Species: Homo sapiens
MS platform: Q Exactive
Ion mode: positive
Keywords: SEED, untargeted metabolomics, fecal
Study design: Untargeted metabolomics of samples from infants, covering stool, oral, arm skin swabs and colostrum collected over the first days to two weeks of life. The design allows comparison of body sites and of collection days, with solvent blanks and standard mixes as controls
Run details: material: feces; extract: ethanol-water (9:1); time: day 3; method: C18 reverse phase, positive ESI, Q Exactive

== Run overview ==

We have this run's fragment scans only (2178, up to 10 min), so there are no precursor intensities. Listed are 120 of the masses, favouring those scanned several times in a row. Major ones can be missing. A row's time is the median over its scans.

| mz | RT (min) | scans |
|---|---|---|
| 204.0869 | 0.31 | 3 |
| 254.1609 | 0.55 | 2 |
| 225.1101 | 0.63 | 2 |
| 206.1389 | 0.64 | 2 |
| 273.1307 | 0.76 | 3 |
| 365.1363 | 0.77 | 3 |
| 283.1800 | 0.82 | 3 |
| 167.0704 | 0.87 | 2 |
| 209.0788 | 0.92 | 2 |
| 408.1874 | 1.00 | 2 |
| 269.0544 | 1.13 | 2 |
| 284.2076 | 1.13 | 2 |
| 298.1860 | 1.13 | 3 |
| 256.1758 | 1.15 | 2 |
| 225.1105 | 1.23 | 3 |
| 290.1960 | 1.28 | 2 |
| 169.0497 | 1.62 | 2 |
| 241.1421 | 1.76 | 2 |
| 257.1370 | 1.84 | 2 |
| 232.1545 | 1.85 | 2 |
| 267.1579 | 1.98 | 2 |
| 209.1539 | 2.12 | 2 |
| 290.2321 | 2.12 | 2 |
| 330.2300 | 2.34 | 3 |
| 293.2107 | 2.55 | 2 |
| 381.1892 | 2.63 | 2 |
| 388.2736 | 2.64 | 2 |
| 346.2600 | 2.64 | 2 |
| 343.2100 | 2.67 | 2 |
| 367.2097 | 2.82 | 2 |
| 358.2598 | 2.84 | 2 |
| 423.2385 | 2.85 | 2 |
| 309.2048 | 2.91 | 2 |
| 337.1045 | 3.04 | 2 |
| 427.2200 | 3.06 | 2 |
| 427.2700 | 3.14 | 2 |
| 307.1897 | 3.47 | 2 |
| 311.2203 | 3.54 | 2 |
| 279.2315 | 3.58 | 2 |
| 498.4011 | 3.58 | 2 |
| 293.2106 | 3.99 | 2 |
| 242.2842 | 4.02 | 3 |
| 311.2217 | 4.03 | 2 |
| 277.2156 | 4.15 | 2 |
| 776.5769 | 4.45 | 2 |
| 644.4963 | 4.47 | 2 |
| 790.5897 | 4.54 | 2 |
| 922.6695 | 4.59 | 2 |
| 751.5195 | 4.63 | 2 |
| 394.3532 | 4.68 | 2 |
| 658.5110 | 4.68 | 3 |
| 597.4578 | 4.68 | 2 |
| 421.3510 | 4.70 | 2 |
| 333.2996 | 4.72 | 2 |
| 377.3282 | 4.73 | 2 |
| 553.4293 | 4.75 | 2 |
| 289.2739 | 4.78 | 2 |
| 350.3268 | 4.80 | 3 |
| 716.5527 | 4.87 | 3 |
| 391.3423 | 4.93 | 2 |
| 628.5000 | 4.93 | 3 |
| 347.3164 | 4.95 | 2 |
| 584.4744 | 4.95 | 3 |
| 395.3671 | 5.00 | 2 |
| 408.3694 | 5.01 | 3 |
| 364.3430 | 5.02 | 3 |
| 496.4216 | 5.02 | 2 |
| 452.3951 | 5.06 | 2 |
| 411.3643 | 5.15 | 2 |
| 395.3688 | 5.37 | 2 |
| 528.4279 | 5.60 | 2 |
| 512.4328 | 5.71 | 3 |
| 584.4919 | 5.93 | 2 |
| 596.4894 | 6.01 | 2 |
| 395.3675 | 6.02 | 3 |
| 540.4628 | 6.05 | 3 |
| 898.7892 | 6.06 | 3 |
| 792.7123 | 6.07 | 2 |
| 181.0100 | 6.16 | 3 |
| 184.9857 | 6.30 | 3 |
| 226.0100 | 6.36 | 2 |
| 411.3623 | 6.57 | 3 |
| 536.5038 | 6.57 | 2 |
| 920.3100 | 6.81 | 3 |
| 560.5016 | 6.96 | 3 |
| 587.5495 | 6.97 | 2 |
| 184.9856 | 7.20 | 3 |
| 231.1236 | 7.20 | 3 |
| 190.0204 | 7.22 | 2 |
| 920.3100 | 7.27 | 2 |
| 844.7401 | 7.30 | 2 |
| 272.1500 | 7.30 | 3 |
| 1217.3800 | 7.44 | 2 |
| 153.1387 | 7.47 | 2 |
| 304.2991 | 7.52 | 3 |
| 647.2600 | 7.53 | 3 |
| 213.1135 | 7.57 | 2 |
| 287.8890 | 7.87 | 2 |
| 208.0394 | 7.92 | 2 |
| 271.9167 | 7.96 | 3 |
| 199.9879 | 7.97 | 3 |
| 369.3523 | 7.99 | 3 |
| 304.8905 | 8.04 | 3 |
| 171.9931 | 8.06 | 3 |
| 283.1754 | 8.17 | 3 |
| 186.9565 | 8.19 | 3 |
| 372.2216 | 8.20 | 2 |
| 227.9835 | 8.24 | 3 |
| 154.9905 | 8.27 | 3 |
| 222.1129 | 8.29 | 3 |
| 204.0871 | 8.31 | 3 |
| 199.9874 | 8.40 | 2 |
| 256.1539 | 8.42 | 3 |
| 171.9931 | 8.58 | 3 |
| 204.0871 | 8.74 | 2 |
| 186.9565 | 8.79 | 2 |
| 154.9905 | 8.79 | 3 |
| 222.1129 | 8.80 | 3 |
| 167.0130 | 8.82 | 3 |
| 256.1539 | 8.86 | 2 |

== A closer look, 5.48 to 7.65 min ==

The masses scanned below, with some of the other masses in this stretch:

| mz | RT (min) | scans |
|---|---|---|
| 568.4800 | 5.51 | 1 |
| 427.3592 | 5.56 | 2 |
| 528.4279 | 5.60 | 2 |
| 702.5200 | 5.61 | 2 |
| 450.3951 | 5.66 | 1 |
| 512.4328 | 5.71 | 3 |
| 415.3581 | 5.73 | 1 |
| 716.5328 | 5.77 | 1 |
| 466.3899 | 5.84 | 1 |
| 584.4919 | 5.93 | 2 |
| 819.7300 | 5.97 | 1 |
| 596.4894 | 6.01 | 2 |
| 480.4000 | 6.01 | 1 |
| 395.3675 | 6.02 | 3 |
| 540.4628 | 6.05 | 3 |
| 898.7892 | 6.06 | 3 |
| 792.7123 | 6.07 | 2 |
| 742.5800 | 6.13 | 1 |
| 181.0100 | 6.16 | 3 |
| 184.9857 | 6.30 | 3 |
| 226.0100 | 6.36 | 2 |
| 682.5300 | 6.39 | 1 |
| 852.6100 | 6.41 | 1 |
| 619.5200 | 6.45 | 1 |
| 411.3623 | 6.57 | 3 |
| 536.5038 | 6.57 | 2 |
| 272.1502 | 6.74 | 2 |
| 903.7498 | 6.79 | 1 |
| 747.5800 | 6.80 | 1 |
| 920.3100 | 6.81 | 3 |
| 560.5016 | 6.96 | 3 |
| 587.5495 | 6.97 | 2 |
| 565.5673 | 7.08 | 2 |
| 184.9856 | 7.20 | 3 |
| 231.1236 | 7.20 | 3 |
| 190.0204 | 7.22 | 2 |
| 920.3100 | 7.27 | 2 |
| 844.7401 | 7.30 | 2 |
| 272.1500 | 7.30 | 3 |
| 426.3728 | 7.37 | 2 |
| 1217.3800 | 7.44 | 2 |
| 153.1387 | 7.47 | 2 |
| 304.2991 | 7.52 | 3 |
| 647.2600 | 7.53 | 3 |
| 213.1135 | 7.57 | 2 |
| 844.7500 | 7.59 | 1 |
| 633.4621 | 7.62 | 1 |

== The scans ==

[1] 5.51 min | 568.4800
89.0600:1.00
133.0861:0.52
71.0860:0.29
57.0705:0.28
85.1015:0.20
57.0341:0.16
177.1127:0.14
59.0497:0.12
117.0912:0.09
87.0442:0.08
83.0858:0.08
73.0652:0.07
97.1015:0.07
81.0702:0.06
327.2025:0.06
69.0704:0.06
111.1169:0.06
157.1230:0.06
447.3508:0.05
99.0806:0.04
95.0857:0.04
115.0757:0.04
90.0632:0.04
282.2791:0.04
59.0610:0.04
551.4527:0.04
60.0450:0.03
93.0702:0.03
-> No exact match. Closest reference: Polidocanol, CCCCCCCCCCCCOCCOCCOCCOCCOCCOCCOCCOCCOCCO ([M+NH4]+ 600.4681), shifted by -31.9898 (-O2). That gives C30H62O8 ([M+NH4]+). The formula is firmer than the structure.
Fragment ions:
  551.4527 C30H63O8+ (loss of NH3)
  327.2025 C14H31O8+
  117.0912 C6H13O2+
  111.1169 C8H15+
  99.0806 C6H11O+
  97.1015 C7H13+
  87.0442 C4H7O2+
  85.1015 C6H13+
  83.0858 C6H11+
  73.0652 C4H9O+
  71.0860 C5H11+
  69.0704 C5H9+
  57.0705 C4H9+

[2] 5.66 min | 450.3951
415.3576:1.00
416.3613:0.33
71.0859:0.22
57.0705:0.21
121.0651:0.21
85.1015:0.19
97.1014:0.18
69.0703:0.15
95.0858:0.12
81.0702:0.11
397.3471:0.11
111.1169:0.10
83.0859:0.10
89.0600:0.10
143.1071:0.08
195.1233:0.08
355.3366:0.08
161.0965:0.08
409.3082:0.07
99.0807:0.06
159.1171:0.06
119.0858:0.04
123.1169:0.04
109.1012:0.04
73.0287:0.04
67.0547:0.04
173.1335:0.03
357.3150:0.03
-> Likely formula C28H48O3 ([M+NH4]+, ion C28H52NO3+).
Fragment ions:
  415.3576 C28H47O2+ (loss of H2O + NH3)
  397.3471 C28H45O+ (loss of 2 H2O + NH3)
  355.3366 C26H43+
  161.0965 C11H13O+
  159.1171 C12H15+
  143.1071 C8H15O2+
  121.0651 C8H9O+
  111.1169 C8H15+
  99.0807 C6H11O+
  97.1014 C7H13+
  95.0858 C7H11+
  85.1015 C6H13+
  83.0859 C6H11+
  81.0702 C6H9+
  71.0859 C5H11+
  69.0703 C5H9+
  57.0705 C4H9+

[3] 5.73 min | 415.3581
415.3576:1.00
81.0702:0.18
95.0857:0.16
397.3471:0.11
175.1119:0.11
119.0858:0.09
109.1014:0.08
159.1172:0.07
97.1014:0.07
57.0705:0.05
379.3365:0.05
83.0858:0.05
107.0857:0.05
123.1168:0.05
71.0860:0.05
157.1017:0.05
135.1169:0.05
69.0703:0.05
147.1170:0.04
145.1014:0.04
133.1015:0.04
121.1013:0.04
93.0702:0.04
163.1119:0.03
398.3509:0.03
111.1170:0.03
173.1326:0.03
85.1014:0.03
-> Elutes with scan 2, and together they fit one molecule, C28H48O3, as [M+NH4]+ there and [M+H-H2O]+ here. The ion is then C28H47O2+.
Fragment ions:
  415.3576 precursor
  397.3471 C28H45O+ (loss of H2O)
  379.3365 C28H43+ (loss of 2 H2O)
  175.1119 C12H15O+
  173.1326 C13H17+
  163.1119 C11H15O+
  159.1172 C12H15+
  157.1017 C12H13+
  147.1170 C11H15+
  145.1014 C11H13+
  135.1169 C10H15+
  133.1015 C10H13+
  123.1168 C9H15+
  121.1013 C9H13+
  119.0858 C9H11+
  111.1170 C8H15+
  109.1014 C8H13+
  107.0857 C8H11+
  97.1014 C7H13+
  95.0857 C7H11+
  93.0702 C7H9+
  85.1014 C6H13+
  83.0858 C6H11+
  81.0702 C6H9+
  71.0860 C5H11+
  69.0703 C5H9+
  57.0705 C4H9+

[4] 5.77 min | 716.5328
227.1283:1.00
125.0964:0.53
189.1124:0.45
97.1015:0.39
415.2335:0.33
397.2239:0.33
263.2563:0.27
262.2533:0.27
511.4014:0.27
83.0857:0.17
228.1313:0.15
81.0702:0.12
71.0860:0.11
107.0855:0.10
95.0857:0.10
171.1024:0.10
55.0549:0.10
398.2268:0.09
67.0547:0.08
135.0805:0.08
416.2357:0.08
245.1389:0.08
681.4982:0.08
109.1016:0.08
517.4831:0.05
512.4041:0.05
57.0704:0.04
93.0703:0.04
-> Composition C39H74NO10+; not identified further.
Fragment ions:
  681.4982 C39H69O9+ (loss of H2O + NH3)
  517.4831 C31H65O5+
  511.4014 C30H55O6+
  415.2335 C21H35O8+
  262.2533 C18H32N+
  245.1389 C12H21O5+
  227.1283 C12H19O4+
  189.1124 C9H17O4+
  171.1024 C9H15O3+
  135.0805 C9H11O+
  125.0964 C8H13O+
  109.1016 C8H13+
  107.0855 C8H11+
  97.1015 C7H13+
  95.0857 C7H11+
  93.0703 C7H9+
  83.0857 C6H11+
  81.0702 C6H9+
  71.0860 C5H11+
  67.0547 C5H7+
  57.0704 C4H9+
  55.0549 C4H7+

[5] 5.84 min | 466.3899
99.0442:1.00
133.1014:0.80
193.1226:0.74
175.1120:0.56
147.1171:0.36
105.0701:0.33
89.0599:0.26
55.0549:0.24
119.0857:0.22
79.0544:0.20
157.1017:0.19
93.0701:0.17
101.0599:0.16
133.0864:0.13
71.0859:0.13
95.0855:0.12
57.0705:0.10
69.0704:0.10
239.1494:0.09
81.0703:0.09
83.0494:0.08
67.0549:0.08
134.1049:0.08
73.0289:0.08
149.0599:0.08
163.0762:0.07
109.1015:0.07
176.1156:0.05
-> Likely formula C28H48O4 ([M+NH4]+, ion C28H52NO4+).
Fragment ions:
  193.1226 C12H17O2+
  175.1120 C12H15O+
  163.0762 C10H11O2+
  157.1017 C12H13+
  149.0599 C9H9O2+
  147.1171 C11H15+
  133.1014 C10H13+
  119.0857 C9H11+
  109.1015 C8H13+
  105.0701 C8H9+
  101.0599 C5H9O2+
  99.0442 C5H7O2+
  95.0855 C7H11+
  93.0701 C7H9+
  83.0494 C5H7O+
  81.0703 C6H9+
  79.0544 C6H7+
  73.0289 C3H5O2+
  71.0859 C5H11+
  69.0704 C5H9+
  67.0549 C5H7+
  57.0705 C4H9+
  55.0549 C4H7+

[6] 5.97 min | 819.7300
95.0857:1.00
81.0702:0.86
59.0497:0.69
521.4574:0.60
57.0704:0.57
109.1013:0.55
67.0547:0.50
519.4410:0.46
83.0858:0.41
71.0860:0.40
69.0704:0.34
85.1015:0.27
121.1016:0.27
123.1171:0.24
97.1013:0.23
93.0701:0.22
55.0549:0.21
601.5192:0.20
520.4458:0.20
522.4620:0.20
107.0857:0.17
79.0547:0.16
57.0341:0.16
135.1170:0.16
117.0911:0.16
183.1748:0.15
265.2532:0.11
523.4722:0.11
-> By mass alone: 135.1170 C10H15+, 123.1171 C9H15+, 121.1016 C9H13+, 109.1013 C8H13+, 107.0857 C8H11+, 97.1013 C7H13+, 95.0857 C7H11+, 93.0701 C7H9+, 85.1015 C6H13+, 83.0858 C6H11+, 81.0702 C6H9+, 79.0547 C6H7+, 71.0860 C5H11+, 69.0704 C5H9+, 67.0547 C5H7+, 59.0497 C3H7O+, 57.0704 C4H9+, 57.0341 C3H5O+, 55.0549 C4H7+. Formula: undetermined. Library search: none.

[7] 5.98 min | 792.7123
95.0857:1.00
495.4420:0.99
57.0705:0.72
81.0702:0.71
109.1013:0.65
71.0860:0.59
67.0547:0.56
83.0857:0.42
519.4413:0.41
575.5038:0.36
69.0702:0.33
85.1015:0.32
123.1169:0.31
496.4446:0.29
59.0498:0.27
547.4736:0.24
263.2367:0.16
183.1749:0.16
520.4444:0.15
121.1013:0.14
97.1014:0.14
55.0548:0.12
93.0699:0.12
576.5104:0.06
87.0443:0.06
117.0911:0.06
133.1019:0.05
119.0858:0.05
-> Lipid: TG 46:2 (C49H90O6, [M+NH4]+). Only the total of carbons and double bonds is known.
Fragment ions:
  575.5038 C37H67O4+
  547.4736 C35H63O4+
  519.4413 C33H59O4+
  495.4420 C31H59O4+
  263.2367 C18H31O+
  183.1749 C12H23O+
  133.1019 C10H13+
  123.1169 C9H15+
  121.1013 C9H13+
  119.0858 C9H11+
  117.0911 C6H13O2+
  109.1013 C8H13+
  97.1014 C7H13+
  95.0857 C7H11+
  93.0699 C7H9+
  87.0443 C4H7O2+
  85.1015 C6H13+
  83.0857 C6H11+
  81.0702 C6H9+
  71.0860 C5H11+
  69.0702 C5H9+
  67.0547 C5H7+
  59.0498 C3H7O+
  57.0705 C4H9+
  55.0548 C4H7+

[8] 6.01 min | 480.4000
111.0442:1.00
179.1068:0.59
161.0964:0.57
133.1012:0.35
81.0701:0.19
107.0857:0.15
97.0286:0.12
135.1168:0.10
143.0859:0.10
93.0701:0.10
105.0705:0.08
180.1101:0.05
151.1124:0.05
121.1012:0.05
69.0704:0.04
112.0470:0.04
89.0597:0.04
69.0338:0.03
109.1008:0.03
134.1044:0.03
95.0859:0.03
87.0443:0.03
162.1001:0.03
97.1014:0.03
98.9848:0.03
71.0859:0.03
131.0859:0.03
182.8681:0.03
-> By mass alone: 143.0859 C11H11+, 135.1168 C10H15+, 133.1012 C10H13+, 107.0857 C8H11+, 105.0705 C8H9+, 93.0701 C7H9+, 81.0701 C6H9+. Formula: undetermined. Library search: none.

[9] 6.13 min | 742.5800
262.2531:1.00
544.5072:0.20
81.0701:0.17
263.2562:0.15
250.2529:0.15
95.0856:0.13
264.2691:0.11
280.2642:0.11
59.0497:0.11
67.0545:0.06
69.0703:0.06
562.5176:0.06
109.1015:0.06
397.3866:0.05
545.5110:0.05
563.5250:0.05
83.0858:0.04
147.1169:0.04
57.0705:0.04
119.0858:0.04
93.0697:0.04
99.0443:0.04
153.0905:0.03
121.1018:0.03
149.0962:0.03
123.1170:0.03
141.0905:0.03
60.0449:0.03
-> Likely formula C42H79NO9 ([M+H]+, ion C42H80NO9+).
Fragment ions:
  562.5176 C36H68NO3+
  280.2642 C18H34NO+
  264.2691 C18H34N+
  262.2531 C18H32N+
  250.2529 C17H32N+
  147.1169 C11H15+
  109.1015 C8H13+
  95.0856 C7H11+
  83.0858 C6H11+
  81.0701 C6H9+
  69.0703 C5H9+
  67.0545 C5H7+
  59.0497 C3H7O+

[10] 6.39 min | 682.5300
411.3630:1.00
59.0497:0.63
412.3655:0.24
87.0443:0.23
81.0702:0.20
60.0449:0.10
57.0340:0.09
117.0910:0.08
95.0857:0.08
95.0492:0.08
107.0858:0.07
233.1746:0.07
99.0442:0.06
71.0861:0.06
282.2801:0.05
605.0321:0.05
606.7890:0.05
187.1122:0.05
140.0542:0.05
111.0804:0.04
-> By mass alone: 107.0858 C8H11+, 95.0857 C7H11+, 87.0443 C4H7O2+, 81.0702 C6H9+, 71.0861 C5H11+, 60.0449 C2H6NO+, 59.0497 C3H7O+, 57.0340 C3H5O+. Formula: undetermined. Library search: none.

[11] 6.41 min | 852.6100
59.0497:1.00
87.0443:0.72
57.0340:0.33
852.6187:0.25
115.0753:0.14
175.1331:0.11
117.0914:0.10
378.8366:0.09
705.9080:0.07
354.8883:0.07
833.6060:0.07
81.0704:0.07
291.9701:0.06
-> By mass alone: 117.0914 C6H13O2+, 87.0443 C4H7O2+, 81.0704 C6H9+, 59.0497 C3H7O+, 57.0340 C3H5O+. Formula: undetermined. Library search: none.

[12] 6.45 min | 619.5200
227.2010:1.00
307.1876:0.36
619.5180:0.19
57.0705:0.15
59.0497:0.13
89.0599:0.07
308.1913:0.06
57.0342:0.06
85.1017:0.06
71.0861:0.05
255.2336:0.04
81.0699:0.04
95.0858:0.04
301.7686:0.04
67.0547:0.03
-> By mass alone: 89.0599 C4H9O2+, 85.1017 C6H13+, 59.0497 C3H7O+, 57.0705 C4H9+, 57.0342 C3H5O+. Formula: undetermined. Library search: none.

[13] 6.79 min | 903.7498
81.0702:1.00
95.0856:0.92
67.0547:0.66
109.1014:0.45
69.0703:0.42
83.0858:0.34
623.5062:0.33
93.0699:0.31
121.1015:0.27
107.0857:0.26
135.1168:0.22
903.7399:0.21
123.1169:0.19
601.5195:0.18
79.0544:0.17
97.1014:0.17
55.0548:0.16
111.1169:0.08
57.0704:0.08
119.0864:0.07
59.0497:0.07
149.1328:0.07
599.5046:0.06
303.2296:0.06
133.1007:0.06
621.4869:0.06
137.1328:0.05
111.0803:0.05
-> By mass alone: 149.1328 C11H17+, 137.1328 C10H17+, 135.1168 C10H15+, 133.1007 C10H13+, 123.1169 C9H15+, 121.1015 C9H13+, 119.0864 C9H11+, 111.1169 C8H15+, 109.1014 C8H13+, 107.0857 C8H11+, 97.1014 C7H13+, 95.0856 C7H11+, 93.0699 C7H9+, 83.0858 C6H11+, 81.0702 C6H9+, 79.0544 C6H7+, 69.0703 C5H9+, 67.0547 C5H7+, 59.0497 C3H7O+, 57.0704 C4H9+, 55.0548 C4H7+. Formula: undetermined. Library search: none.

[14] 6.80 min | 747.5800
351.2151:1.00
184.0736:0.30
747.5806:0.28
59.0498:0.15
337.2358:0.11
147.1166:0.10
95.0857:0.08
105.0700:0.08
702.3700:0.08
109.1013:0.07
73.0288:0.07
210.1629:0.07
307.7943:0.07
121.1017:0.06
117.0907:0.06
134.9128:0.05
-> By mass alone: 147.1166 C11H15+, 121.1017 C9H13+, 109.1013 C8H13+, 105.0700 C8H9+, 95.0857 C7H11+, 73.0288 C3H5O2+, 59.0498 C3H7O+. Candidate ion formulas, none certain: C45H79O8+ 0.20. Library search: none.

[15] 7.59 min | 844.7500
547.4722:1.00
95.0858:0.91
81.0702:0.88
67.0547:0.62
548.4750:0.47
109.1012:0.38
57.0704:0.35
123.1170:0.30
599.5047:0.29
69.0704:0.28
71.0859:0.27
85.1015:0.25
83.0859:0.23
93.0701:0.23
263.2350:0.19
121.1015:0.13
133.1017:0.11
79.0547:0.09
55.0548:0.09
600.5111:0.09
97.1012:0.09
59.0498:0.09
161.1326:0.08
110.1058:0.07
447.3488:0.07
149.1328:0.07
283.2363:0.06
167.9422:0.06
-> By mass alone: 161.1326 C12H17+, 149.1328 C11H17+, 133.1017 C10H13+, 123.1170 C9H15+, 121.1015 C9H13+, 109.1012 C8H13+, 97.1012 C7H13+, 95.0858 C7H11+, 93.0701 C7H9+, 85.1015 C6H13+, 83.0859 C6H11+, 81.0702 C6H9+, 79.0547 C6H7+, 71.0859 C5H11+, 69.0704 C5H9+, 67.0547 C5H7+, 59.0498 C3H7O+, 57.0704 C4H9+, 55.0548 C4H7+. Formula: undetermined. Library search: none.

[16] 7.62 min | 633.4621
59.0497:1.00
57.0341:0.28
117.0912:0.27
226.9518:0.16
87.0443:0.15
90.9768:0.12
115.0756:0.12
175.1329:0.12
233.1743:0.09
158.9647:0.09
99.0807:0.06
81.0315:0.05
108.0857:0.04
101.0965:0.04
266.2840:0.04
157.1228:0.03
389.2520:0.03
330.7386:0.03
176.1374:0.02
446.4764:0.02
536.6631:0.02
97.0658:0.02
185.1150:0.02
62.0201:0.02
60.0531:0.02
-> By mass alone: 87.0443 C4H7O2+, 59.0497 C3H7O+, 57.0341 C3H5O+. Formula: undetermined. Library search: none.

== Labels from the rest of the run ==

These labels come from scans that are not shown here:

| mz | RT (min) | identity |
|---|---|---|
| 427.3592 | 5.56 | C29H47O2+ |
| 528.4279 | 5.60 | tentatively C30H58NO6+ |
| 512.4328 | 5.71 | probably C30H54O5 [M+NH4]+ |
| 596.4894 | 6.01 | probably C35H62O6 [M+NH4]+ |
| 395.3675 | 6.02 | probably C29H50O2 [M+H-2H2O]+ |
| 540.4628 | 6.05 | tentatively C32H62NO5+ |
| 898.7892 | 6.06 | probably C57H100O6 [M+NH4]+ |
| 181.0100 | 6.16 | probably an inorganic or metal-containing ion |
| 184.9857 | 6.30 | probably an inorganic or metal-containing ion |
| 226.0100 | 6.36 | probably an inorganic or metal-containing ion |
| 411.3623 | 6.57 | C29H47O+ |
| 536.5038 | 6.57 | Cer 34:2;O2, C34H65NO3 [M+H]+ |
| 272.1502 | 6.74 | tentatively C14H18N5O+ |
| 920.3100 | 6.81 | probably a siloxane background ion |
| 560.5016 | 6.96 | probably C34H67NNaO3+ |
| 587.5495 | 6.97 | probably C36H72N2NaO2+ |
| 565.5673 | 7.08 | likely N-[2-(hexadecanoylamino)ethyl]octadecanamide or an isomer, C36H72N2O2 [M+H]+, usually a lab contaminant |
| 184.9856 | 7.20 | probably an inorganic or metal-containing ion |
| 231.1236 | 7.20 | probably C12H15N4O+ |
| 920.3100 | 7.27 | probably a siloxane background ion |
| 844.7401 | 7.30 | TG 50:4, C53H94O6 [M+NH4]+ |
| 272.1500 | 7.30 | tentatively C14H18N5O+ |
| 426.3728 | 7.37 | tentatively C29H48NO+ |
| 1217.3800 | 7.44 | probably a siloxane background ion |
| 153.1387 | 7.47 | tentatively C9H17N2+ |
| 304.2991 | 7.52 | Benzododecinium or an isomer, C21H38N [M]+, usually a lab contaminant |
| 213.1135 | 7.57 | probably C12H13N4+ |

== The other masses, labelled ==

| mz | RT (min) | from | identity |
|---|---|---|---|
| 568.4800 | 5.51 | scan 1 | probably C30H62O8 [M+NH4]+ |
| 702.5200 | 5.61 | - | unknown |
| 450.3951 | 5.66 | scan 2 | probably C28H48O3 [M+NH4]+ |
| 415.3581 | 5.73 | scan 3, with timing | probably [M+H-H2O]+ of the molecule that gives 450.3951 (C28H48O3) |
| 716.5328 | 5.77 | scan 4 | C39H74NO10+ |
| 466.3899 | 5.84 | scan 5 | probably C28H48O4 [M+NH4]+ |
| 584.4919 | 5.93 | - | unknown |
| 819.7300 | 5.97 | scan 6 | unknown |
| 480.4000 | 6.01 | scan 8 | unknown |
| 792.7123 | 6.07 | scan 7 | TG 46:2, C49H90O6 [M+NH4]+ |
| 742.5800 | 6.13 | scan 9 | probably C42H79NO9 [M+H]+ |
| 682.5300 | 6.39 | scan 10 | unknown |
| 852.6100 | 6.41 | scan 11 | unknown |
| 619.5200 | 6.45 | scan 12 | unknown |
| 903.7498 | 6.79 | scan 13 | unknown |
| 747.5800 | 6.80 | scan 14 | unknown |
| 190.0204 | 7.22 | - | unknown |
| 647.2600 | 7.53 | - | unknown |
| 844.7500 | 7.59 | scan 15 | unknown |
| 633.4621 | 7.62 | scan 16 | unknown |

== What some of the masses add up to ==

- At 5.66 min, 2 masses probably come from one molecule, C28H48O3: 450.3951 [M+NH4]+ and 415.3581 [M+H-H2O]+.